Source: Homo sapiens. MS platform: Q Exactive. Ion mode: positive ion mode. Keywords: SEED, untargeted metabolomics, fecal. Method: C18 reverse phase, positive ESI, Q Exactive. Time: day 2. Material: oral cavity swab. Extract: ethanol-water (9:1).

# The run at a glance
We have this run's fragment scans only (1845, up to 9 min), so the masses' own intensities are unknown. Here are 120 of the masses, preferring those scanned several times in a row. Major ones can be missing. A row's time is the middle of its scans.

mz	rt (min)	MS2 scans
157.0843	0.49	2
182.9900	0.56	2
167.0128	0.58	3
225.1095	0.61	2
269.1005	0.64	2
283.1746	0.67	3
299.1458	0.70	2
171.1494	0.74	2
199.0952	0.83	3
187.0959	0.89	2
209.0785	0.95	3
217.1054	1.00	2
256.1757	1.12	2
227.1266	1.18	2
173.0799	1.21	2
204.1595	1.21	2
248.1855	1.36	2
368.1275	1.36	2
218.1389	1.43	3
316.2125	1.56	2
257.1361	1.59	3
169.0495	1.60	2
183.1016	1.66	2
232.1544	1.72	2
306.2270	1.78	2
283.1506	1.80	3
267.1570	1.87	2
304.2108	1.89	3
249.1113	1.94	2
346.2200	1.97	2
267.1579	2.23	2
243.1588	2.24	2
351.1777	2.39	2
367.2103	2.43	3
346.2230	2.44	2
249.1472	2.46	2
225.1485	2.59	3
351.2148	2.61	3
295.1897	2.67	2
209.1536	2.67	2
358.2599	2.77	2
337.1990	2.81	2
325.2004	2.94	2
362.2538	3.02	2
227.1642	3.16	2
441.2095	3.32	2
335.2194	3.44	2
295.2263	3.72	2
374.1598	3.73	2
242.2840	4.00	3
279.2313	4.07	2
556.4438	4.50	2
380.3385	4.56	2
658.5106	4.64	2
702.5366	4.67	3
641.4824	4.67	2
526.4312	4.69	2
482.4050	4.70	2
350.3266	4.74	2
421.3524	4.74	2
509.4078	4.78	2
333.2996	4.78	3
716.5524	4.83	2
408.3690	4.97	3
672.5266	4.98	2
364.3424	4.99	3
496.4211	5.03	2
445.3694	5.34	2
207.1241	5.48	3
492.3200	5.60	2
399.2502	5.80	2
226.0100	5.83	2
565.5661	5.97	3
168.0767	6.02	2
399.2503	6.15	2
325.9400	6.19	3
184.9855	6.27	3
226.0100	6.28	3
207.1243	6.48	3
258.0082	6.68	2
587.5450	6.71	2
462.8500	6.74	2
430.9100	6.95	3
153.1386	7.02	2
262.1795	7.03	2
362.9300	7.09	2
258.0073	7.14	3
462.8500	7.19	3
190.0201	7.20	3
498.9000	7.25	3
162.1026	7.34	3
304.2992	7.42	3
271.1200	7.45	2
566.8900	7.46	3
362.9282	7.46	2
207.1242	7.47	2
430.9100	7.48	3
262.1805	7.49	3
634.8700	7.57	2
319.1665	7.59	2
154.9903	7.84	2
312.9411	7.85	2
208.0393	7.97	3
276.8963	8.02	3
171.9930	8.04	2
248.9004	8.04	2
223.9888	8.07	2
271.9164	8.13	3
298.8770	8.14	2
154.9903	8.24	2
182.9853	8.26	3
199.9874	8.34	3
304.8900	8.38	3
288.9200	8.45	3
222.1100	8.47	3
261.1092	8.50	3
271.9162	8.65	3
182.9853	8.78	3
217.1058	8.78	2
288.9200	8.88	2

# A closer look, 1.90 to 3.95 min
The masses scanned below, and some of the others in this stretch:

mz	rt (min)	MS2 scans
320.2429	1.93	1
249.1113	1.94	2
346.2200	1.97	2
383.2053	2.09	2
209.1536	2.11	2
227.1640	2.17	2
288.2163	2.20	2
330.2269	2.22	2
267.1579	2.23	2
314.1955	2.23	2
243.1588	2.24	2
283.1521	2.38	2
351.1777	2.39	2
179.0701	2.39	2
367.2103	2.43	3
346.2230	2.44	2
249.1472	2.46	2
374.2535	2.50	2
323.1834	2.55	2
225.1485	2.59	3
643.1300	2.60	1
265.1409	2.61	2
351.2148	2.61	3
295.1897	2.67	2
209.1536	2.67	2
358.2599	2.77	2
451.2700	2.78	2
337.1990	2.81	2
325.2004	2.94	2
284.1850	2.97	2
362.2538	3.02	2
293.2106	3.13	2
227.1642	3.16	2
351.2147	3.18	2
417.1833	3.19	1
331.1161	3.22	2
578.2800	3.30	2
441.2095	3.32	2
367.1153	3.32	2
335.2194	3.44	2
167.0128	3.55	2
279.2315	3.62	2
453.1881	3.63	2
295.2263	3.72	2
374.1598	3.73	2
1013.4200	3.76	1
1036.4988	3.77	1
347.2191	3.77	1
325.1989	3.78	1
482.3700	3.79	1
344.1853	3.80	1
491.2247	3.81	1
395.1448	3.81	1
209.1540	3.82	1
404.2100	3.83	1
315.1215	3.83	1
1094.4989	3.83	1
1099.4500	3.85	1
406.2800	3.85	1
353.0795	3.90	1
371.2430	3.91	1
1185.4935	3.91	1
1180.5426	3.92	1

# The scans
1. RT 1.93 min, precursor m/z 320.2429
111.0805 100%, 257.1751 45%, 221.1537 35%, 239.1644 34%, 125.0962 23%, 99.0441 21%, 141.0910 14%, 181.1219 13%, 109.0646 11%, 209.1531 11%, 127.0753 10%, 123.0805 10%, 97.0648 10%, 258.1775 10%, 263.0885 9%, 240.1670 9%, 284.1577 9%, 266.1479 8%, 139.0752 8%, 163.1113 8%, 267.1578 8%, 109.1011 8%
Likely formula C16H30O5 ([M+NH4]+, ion C16H34NO5+).
Fragment ions: 97.0648 C6H9O+; 99.0441 C5H7O2+; 109.0646 C7H9O+; 109.1011 C8H13+; 111.0805 C7H11O+; 123.0805 C8H11O+; 125.0962 C8H13O+; 127.0753 C7H11O2+; 139.0752 C8H11O2+; 141.0910 C8H13O2+; 163.1113 C11H15O+; 209.1531 C13H21O2+; 221.1537 C14H21O2+; 239.1644 C14H23O3+; 257.1751 C14H25O4+

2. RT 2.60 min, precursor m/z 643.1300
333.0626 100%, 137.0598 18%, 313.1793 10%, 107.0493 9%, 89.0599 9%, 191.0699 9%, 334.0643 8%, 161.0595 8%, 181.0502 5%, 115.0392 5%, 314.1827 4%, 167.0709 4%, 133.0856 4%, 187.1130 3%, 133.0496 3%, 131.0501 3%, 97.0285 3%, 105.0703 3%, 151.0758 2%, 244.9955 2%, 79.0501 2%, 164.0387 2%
Fragments with one fitting formula: 107.0493 C7H7O+, 89.0599 C4H9O2+.

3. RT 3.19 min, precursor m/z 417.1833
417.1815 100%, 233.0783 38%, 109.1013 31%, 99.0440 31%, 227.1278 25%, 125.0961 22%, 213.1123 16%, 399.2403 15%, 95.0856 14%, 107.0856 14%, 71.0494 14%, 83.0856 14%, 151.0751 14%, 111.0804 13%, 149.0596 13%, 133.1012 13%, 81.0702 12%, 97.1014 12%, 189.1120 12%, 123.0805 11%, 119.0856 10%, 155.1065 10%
Fragments with one fitting formula: 133.1012 C10H13+, 125.0961 C8H13O+, 123.0805 C8H11O+, 119.0856 C9H11+, 111.0804 C7H11O+, 109.1013 C8H13+, 107.0856 C8H11+, 99.0440 C5H7O2+, 97.1014 C7H13+, 95.0856 C7H11+, 83.0856 C6H11+, 81.0702 C6H9+, 71.0494 C4H7O+.

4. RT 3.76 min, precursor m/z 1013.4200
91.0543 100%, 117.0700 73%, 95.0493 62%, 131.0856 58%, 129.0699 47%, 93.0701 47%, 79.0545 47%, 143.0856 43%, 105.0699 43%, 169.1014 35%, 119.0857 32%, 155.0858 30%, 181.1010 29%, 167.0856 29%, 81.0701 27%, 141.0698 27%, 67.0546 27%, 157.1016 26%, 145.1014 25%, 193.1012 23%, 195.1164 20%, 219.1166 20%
Fragments with one fitting formula: 169.1014 C13H13+, 157.1016 C12H13+, 155.0858 C12H11+, 145.1014 C11H13+, 143.0856 C11H11+, 141.0698 C11H9+, 131.0856 C10H11+, 129.0699 C10H9+, 119.0857 C9H11+, 117.0700 C9H9+, 105.0699 C8H9+, 95.0493 C6H7O+, 93.0701 C7H9+, 91.0543 C7H7+, 81.0701 C6H9+, 79.0545 C6H7+, 67.0546 C5H7+. Commonly read as 91.0543 (benzyl or tropylium), though other structures fit.

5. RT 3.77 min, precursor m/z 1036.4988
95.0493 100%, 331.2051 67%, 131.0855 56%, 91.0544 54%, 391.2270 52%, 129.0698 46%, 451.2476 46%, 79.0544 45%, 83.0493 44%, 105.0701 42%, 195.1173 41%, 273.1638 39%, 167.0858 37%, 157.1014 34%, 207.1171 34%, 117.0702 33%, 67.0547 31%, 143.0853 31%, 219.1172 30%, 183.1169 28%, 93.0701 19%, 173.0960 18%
Fragments with one fitting formula: 157.1014 C12H13+, 143.0853 C11H11+, 131.0855 C10H11+, 129.0698 C10H9+, 117.0702 C9H9+, 105.0701 C8H9+, 95.0493 C6H7O+, 93.0701 C7H9+, 91.0544 C7H7+, 83.0493 C5H7O+, 79.0544 C6H7+, 67.0547 C5H7+. Commonly read as 91.0544 (benzyl or tropylium), though other structures fit.

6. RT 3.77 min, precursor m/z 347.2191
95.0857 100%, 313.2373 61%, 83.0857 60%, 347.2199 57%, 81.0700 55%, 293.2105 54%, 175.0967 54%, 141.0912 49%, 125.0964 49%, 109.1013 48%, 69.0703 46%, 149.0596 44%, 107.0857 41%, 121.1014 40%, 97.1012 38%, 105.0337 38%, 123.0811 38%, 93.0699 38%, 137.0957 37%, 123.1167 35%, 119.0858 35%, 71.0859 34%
Likely formula C19H32O4 ([M+Na]+, ion C19H32NaO4+). A better scan would help confirm this.
Fragment ions: 69.0703 C5H9+; 71.0859 C5H11+; 81.0700 C6H9+; 83.0857 C6H11+; 93.0699 C7H9+; 95.0857 C7H11+; 97.1012 C7H13+; 105.0337 C7H5O+; 107.0857 C8H11+; 109.1013 C8H13+; 119.0858 C9H11+; 121.1014 C9H13+; 123.0811 C8H11O+; 123.1167 C9H15+; 125.0964 C8H13O+; 137.0957 C9H13O+; 141.0912 C8H13O2+; 149.0596 C9H9O2+; 175.0967 C8H15O4+ (C11H17Na lost); 293.2105 C18H29O3+ (CH3NaO lost); 347.2199 C19H32NaO4+ (precursor)

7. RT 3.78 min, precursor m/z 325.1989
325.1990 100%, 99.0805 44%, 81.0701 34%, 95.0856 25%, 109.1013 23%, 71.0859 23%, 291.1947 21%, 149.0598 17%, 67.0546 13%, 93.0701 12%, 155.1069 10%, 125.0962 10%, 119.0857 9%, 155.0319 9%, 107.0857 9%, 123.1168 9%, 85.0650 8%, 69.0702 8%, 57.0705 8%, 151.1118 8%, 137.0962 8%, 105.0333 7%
Fragments with one fitting formula: 155.1069 C9H15O2+, 125.0962 C8H13O+, 123.1168 C9H15+, 119.0857 C9H11+, 109.1013 C8H13+, 107.0857 C8H11+, 99.0805 C6H11O+, 95.0856 C7H11+, 93.0701 C7H9+, 85.0650 C5H9O+, 81.0701 C6H9+, 71.0859 C5H11+, 69.0702 C5H9+, 67.0546 C5H7+, 57.0705 C4H9+. Candidate ion formulas, none certain: C16H30NaO5+, score 0.28.

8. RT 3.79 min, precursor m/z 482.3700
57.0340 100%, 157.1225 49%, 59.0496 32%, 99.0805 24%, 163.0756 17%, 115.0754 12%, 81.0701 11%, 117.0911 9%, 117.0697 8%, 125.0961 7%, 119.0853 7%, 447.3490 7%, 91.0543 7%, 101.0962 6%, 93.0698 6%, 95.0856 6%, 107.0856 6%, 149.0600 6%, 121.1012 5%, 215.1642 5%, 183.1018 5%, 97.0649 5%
Likely formula C24H48O8 ([M+NH4]+, ion C24H52NO8+).
Fragment ions: 57.0340 C3H5O+; 59.0496 C3H7O+; 81.0701 C6H9+; 91.0543 C7H7+; 93.0698 C7H9+; 95.0856 C7H11+; 97.0649 C6H9O+; 99.0805 C6H11O+; 101.0962 C6H13O+; 107.0856 C8H11+; 115.0754 C6H11O2+; 117.0697 C9H9+; 117.0911 C6H13O2+; 119.0853 C9H11+; 121.1012 C9H13+; 125.0961 C8H13O+; 149.0600 C9H9O2+; 157.1225 C9H17O2+; 163.0756 C10H11O2+; 183.1018 C10H15O3+; 215.1642 C12H23O3+
Structure candidates for C24H48O8 [M+NH4]+, most likely first: C=CCOCC(C)OCC(C)OCC(C)OCC(C)OCC(C)OCC(C)OCC(C)O (in silico), p=0.10; 1,5,9,13,17,21,25,29-octaoxacyclodotriacontane, C1COCCCOCCCOCCCOCCCOCCCOCCCOCCCOC1, p=0.08; none of these, p=0.82

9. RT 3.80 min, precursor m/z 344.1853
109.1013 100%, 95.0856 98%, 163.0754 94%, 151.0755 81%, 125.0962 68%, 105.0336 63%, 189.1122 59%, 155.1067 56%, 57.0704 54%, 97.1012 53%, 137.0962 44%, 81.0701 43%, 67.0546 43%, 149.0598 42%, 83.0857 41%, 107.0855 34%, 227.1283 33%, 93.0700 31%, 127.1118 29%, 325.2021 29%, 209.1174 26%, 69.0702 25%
Likely formula C20H22O4 ([M+NH4]+, ion C20H26NO4+).
Fragment ions: 57.0704 C4H9+; 67.0546 C5H7+; 69.0702 C5H9+; 81.0701 C6H9+; 83.0857 C6H11+; 93.0700 C7H9+; 95.0856 C7H11+; 97.1012 C7H13+; 105.0336 C7H5O+; 107.0855 C8H11+; 109.1013 C8H13+; 125.0962 C8H13O+; 127.1118 C8H15O+; 137.0962 C9H13O+; 149.0598 C9H9O2+ (C11H17NO2 lost); 151.0755 C9H11O2+ (C11H15NO2 lost); 155.1067 C9H15O2+ (C11H11NO2 lost); 163.0754 C10H11O2+ (C10H15NO2 lost); 189.1122 C9H17O4+ (C11H9N lost); 209.1174 C12H17O3+ (C8H9NO lost); 227.1283 C12H19O4+ (C8H7N lost)

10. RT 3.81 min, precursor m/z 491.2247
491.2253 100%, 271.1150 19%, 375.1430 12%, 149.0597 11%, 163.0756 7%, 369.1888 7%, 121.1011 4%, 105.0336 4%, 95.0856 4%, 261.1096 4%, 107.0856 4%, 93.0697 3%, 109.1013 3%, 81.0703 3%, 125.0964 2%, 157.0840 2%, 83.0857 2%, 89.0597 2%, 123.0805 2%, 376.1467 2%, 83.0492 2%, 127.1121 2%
Likely formula C24H36O9 ([M+Na]+, ion C24H36NaO9+).
Fragment ions: 81.0703 C6H9+; 83.0492 C5H7O+; 83.0857 C6H11+; 89.0597 C4H9O2+; 93.0697 C7H9+; 95.0856 C7H11+; 105.0336 C7H5O+; 107.0856 C8H11+; 109.1013 C8H13+; 121.1011 C9H13+; 123.0805 C8H11O+; 125.0964 C8H13O+; 127.1121 C8H15O+; 149.0597 C9H9O2+; 157.0840 C6H14NaO3+; 163.0756 C10H11O2+; 261.1096 C13H18NaO4+; 271.1150 C11H20NaO6+; 369.1888 C17H30NaO7+ (C7H6O2 lost); 375.1430 C18H24NaO7+ (C6H12O2 lost); 491.2253 C24H36NaO9+ (precursor)

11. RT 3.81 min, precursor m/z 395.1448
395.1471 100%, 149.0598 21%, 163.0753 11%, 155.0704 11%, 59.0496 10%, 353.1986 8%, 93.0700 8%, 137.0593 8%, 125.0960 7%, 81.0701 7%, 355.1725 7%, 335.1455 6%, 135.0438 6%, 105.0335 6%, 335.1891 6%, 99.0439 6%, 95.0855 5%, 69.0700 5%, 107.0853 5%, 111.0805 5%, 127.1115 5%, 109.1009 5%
Candidate ion formulas, none certain: C18H23N2O8+, score 0.57. Top candidate: [M+H]+ of C18H22N2O8. If C18H23N2O8+: assigned ions: 163.0753 C10H11O2+, 155.0704 C8H11O3+, 149.0598 C9H9O2+, 137.0593 C8H9O2+, 135.0438 C8H7O2+, 127.1115 C8H15O+, 125.0960 C8H13O+, 111.0805 C7H11O+, 109.1009 C8H13+, 107.0853 C8H11+, 105.0335 C7H5O+, 99.0439 C5H7O2+, 95.0855 C7H11+, 93.0700 C7H9+, 81.0701 C6H9+, 69.0700 C5H9+, 59.0496 C3H7O+.

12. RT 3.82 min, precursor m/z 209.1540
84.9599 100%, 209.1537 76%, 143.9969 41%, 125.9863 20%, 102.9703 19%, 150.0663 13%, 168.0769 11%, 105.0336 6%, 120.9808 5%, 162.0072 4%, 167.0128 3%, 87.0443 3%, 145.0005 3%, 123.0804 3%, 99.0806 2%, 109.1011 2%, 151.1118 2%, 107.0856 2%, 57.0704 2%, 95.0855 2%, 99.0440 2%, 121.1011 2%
Likely formula C13H20O2 ([M+H]+, ion C13H21O2+). Some main peaks are unassigned, so the spectrum may be mixed.

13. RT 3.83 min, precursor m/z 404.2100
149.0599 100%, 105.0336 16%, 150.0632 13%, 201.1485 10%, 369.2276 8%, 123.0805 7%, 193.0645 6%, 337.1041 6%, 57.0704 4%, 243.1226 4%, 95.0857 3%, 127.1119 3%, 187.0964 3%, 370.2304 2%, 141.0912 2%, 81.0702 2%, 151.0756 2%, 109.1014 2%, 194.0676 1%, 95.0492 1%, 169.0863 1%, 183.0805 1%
Fragments with one fitting formula: 123.0805 C8H11O+. Candidate ion formulas, none certain: C19H34NO6S+, score 0.19.

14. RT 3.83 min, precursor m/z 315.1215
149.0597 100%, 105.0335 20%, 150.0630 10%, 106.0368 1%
[M+H]+ of C18H18O5, probably Diethylene glycol dibenzoate, O=C(OCCOCCOC(=O)c1ccccc1)c1ccccc1.
Fragment ions: 105.0335 C7H5O+ benzoyl; 149.0597 C9H9O2+ (*CCOC(=O)c1ccccc1)
Structure candidates for C18H18O5 [M+H]+, most likely first: Diethylene glycol dibenzoate, O=C(OCCOCCOC(=O)c1ccccc1)c1ccccc1, p=0.84; none of these, p=0.16

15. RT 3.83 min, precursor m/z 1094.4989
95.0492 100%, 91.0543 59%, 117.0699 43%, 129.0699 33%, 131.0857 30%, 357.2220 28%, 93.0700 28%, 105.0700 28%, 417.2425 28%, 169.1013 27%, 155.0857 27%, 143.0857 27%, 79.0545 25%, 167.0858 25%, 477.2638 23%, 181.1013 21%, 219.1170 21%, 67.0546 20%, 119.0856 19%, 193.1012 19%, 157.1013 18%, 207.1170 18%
Fragments with one fitting formula: 169.1013 C13H13+, 157.1013 C12H13+, 155.0857 C12H11+, 143.0857 C11H11+, 131.0857 C10H11+, 129.0699 C10H9+, 119.0856 C9H11+, 117.0699 C9H9+, 105.0700 C8H9+, 95.0492 C6H7O+, 93.0700 C7H9+, 91.0543 C7H7+, 79.0545 C6H7+, 67.0546 C5H7+. Commonly read as 91.0543 (benzyl or tropylium), though other structures fit.

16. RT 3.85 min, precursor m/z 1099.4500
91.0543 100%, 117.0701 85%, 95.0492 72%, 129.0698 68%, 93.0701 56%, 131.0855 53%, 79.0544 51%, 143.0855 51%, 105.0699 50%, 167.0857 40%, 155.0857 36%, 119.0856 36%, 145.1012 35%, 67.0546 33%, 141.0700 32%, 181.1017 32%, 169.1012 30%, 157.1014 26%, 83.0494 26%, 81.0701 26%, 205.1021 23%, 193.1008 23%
Fragments with one fitting formula: 169.1012 C13H13+, 157.1014 C12H13+, 155.0857 C12H11+, 145.1012 C11H13+, 143.0855 C11H11+, 141.0700 C11H9+, 131.0855 C10H11+, 129.0698 C10H9+, 119.0856 C9H11+, 117.0701 C9H9+, 105.0699 C8H9+, 95.0492 C6H7O+, 93.0701 C7H9+, 91.0543 C7H7+, 83.0494 C5H7O+, 81.0701 C6H9+, 79.0544 C6H7+, 67.0546 C5H7+. Commonly read as 91.0543 (benzyl or tropylium), though other structures fit.

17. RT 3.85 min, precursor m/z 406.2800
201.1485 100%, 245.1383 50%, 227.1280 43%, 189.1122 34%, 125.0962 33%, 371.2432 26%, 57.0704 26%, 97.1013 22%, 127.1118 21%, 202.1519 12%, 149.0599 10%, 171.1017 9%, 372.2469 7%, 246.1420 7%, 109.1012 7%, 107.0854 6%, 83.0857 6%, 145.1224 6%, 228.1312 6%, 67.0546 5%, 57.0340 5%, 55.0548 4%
Ion formula probably C20H40NO7+.
Fragment ions: 55.0548 C4H7+; 57.0340 C3H5O+; 57.0704 C4H9+; 67.0546 C5H7+; 83.0857 C6H11+; 97.1013 C7H13+; 107.0854 C8H11+; 109.1012 C8H13+; 125.0962 C8H13O+; 127.1118 C8H15O+; 145.1224 C8H17O2+; 149.0599 C9H9O2+; 171.1017 C9H15O3+; 189.1122 C9H17O4+; 201.1485 C11H21O3+; 245.1383 C12H21O5+ (C8H19NO2 lost); 371.2432 C20H35O6+ (H2O + NH3 lost)

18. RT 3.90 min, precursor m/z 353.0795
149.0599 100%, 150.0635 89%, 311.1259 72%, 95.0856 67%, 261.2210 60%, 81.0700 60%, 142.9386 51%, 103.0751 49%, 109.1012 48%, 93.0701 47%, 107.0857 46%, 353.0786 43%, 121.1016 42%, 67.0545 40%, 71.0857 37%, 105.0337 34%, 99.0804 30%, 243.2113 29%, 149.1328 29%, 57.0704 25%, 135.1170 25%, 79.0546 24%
Fragments with one fitting formula: 149.1328 C11H17+, 135.1170 C10H15+, 121.1016 C9H13+, 109.1012 C8H13+, 107.0857 C8H11+, 99.0804 C6H11O+, 95.0856 C7H11+, 93.0701 C7H9+, 81.0700 C6H9+, 79.0546 C6H7+, 71.0857 C5H11+, 67.0545 C5H7+, 57.0704 C4H9+.

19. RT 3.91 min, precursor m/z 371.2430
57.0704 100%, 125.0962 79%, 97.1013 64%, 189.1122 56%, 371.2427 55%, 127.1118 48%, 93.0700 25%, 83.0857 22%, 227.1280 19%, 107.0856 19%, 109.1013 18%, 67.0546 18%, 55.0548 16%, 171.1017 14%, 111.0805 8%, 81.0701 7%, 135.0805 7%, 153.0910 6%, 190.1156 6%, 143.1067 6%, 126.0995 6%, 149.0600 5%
Ion formula probably C20H35O6+.
Fragment ions: 55.0548 C4H7+; 57.0704 C4H9+; 67.0546 C5H7+; 81.0701 C6H9+; 83.0857 C6H11+; 93.0700 C7H9+; 97.1013 C7H13+; 107.0856 C8H11+; 109.1013 C8H13+; 111.0805 C7H11O+; 125.0962 C8H13O+; 127.1118 C8H15O+; 135.0805 C9H11O+; 143.1067 C8H15O2+; 149.0600 C9H9O2+; 153.0910 C9H13O2+; 171.1017 C9H15O3+; 189.1122 C9H17O4+ (C11H18O2 lost); 227.1280 C12H19O4+ (C8H16O2 lost); 371.2427 C20H35O6+ (precursor)

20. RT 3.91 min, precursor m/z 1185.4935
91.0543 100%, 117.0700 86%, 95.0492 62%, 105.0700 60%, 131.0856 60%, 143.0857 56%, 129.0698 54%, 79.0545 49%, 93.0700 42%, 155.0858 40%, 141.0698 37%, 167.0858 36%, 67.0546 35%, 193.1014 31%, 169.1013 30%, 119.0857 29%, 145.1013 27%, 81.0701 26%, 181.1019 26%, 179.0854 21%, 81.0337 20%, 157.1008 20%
Fragments with one fitting formula: 169.1013 C13H13+, 157.1008 C12H13+, 155.0858 C12H11+, 145.1013 C11H13+, 143.0857 C11H11+, 141.0698 C11H9+, 131.0856 C10H11+, 129.0698 C10H9+, 119.0857 C9H11+, 117.0700 C9H9+, 105.0700 C8H9+, 95.0492 C6H7O+, 93.0700 C7H9+, 91.0543 C7H7+, 81.0701 C6H9+, 81.0337 C5H5O+, 79.0545 C6H7+, 67.0546 C5H7+. Commonly read as 91.0543 (benzyl or tropylium), though other structures fit.

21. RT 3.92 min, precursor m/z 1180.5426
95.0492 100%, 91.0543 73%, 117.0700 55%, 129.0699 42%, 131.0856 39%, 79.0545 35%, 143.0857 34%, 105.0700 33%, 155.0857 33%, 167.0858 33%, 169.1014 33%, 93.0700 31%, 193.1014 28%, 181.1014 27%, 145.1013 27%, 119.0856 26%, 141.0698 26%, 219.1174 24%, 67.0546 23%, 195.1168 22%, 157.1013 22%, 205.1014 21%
Fragments with one fitting formula: 169.1014 C13H13+, 157.1013 C12H13+, 155.0857 C12H11+, 145.1013 C11H13+, 143.0857 C11H11+, 141.0698 C11H9+, 131.0856 C10H11+, 129.0699 C10H9+, 119.0856 C9H11+, 117.0700 C9H9+, 105.0700 C8H9+, 95.0492 C6H7O+, 93.0700 C7H9+, 91.0543 C7H7+, 79.0545 C6H7+, 67.0546 C5H7+. Commonly read as 91.0543 (benzyl or tropylium), though other structures fit.

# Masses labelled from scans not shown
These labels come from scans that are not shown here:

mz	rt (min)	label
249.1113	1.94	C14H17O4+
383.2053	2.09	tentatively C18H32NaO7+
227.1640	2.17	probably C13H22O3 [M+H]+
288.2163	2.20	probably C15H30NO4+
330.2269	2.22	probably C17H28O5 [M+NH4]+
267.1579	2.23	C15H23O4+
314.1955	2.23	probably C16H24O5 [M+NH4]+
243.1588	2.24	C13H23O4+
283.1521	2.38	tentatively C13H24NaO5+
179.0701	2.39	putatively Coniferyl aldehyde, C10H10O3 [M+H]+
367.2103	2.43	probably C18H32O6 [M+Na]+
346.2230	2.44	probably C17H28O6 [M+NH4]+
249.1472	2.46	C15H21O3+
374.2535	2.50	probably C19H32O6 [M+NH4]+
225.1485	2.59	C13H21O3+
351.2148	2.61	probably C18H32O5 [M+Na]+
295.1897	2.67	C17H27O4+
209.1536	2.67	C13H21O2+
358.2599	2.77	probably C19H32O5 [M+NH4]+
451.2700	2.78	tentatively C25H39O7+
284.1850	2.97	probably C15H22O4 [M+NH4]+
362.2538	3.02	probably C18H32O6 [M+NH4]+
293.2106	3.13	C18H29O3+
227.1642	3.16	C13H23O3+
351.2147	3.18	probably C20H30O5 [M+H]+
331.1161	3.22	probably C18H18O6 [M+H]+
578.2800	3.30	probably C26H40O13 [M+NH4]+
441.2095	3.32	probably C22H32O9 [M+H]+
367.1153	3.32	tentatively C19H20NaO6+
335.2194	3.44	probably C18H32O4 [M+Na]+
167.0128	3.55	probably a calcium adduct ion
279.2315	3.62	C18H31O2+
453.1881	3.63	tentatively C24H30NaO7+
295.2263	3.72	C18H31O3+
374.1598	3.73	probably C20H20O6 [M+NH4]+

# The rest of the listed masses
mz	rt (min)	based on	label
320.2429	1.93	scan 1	probably C16H30O5 [M+NH4]+
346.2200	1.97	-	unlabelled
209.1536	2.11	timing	probably [M+H-H2O]+ of the molecule that gives 227.1640 (C13H22O3)
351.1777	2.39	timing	probably [M+Na]+ of the molecule that gives 346.2230 (C17H28O6)
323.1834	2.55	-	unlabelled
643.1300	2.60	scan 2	unlabelled
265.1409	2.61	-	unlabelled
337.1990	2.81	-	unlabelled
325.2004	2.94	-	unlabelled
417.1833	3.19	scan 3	unlabelled
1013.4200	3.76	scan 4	unlabelled
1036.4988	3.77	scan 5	unlabelled
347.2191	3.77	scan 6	probably C19H32O4 [M+Na]+
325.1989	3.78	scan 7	unlabelled
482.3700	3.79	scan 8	probably C24H48O8 [M+NH4]+
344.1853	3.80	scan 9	probably C20H22O4 [M+NH4]+
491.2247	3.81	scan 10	probably C24H36O9 [M+Na]+
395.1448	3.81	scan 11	unlabelled
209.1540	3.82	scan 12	probably C13H20O2 [M+H]+ (the spectrum may be mixed)
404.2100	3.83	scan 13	unlabelled
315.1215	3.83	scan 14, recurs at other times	likely Diethylene glycol dibenzoate, C18H18O5 [M+H]+, usually a lab contaminant (perhaps background, or a peak's tail)
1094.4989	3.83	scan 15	unlabelled
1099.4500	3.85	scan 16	unlabelled
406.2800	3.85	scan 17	tentatively C20H40NO7+
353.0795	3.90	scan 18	unlabelled
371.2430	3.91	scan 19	tentatively C20H35O6+
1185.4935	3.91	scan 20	unlabelled
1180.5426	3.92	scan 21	unlabelled

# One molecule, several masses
- At 2.17 min, 2 masses probably come from one molecule, C13H22O3: 227.1640 [M+H]+ and 209.1536 [M+H-H2O]+.
- At 2.44 min, 2 masses probably come from one molecule, C17H28O6: 346.2230 [M+NH4]+ and 351.1777 [M+Na]+.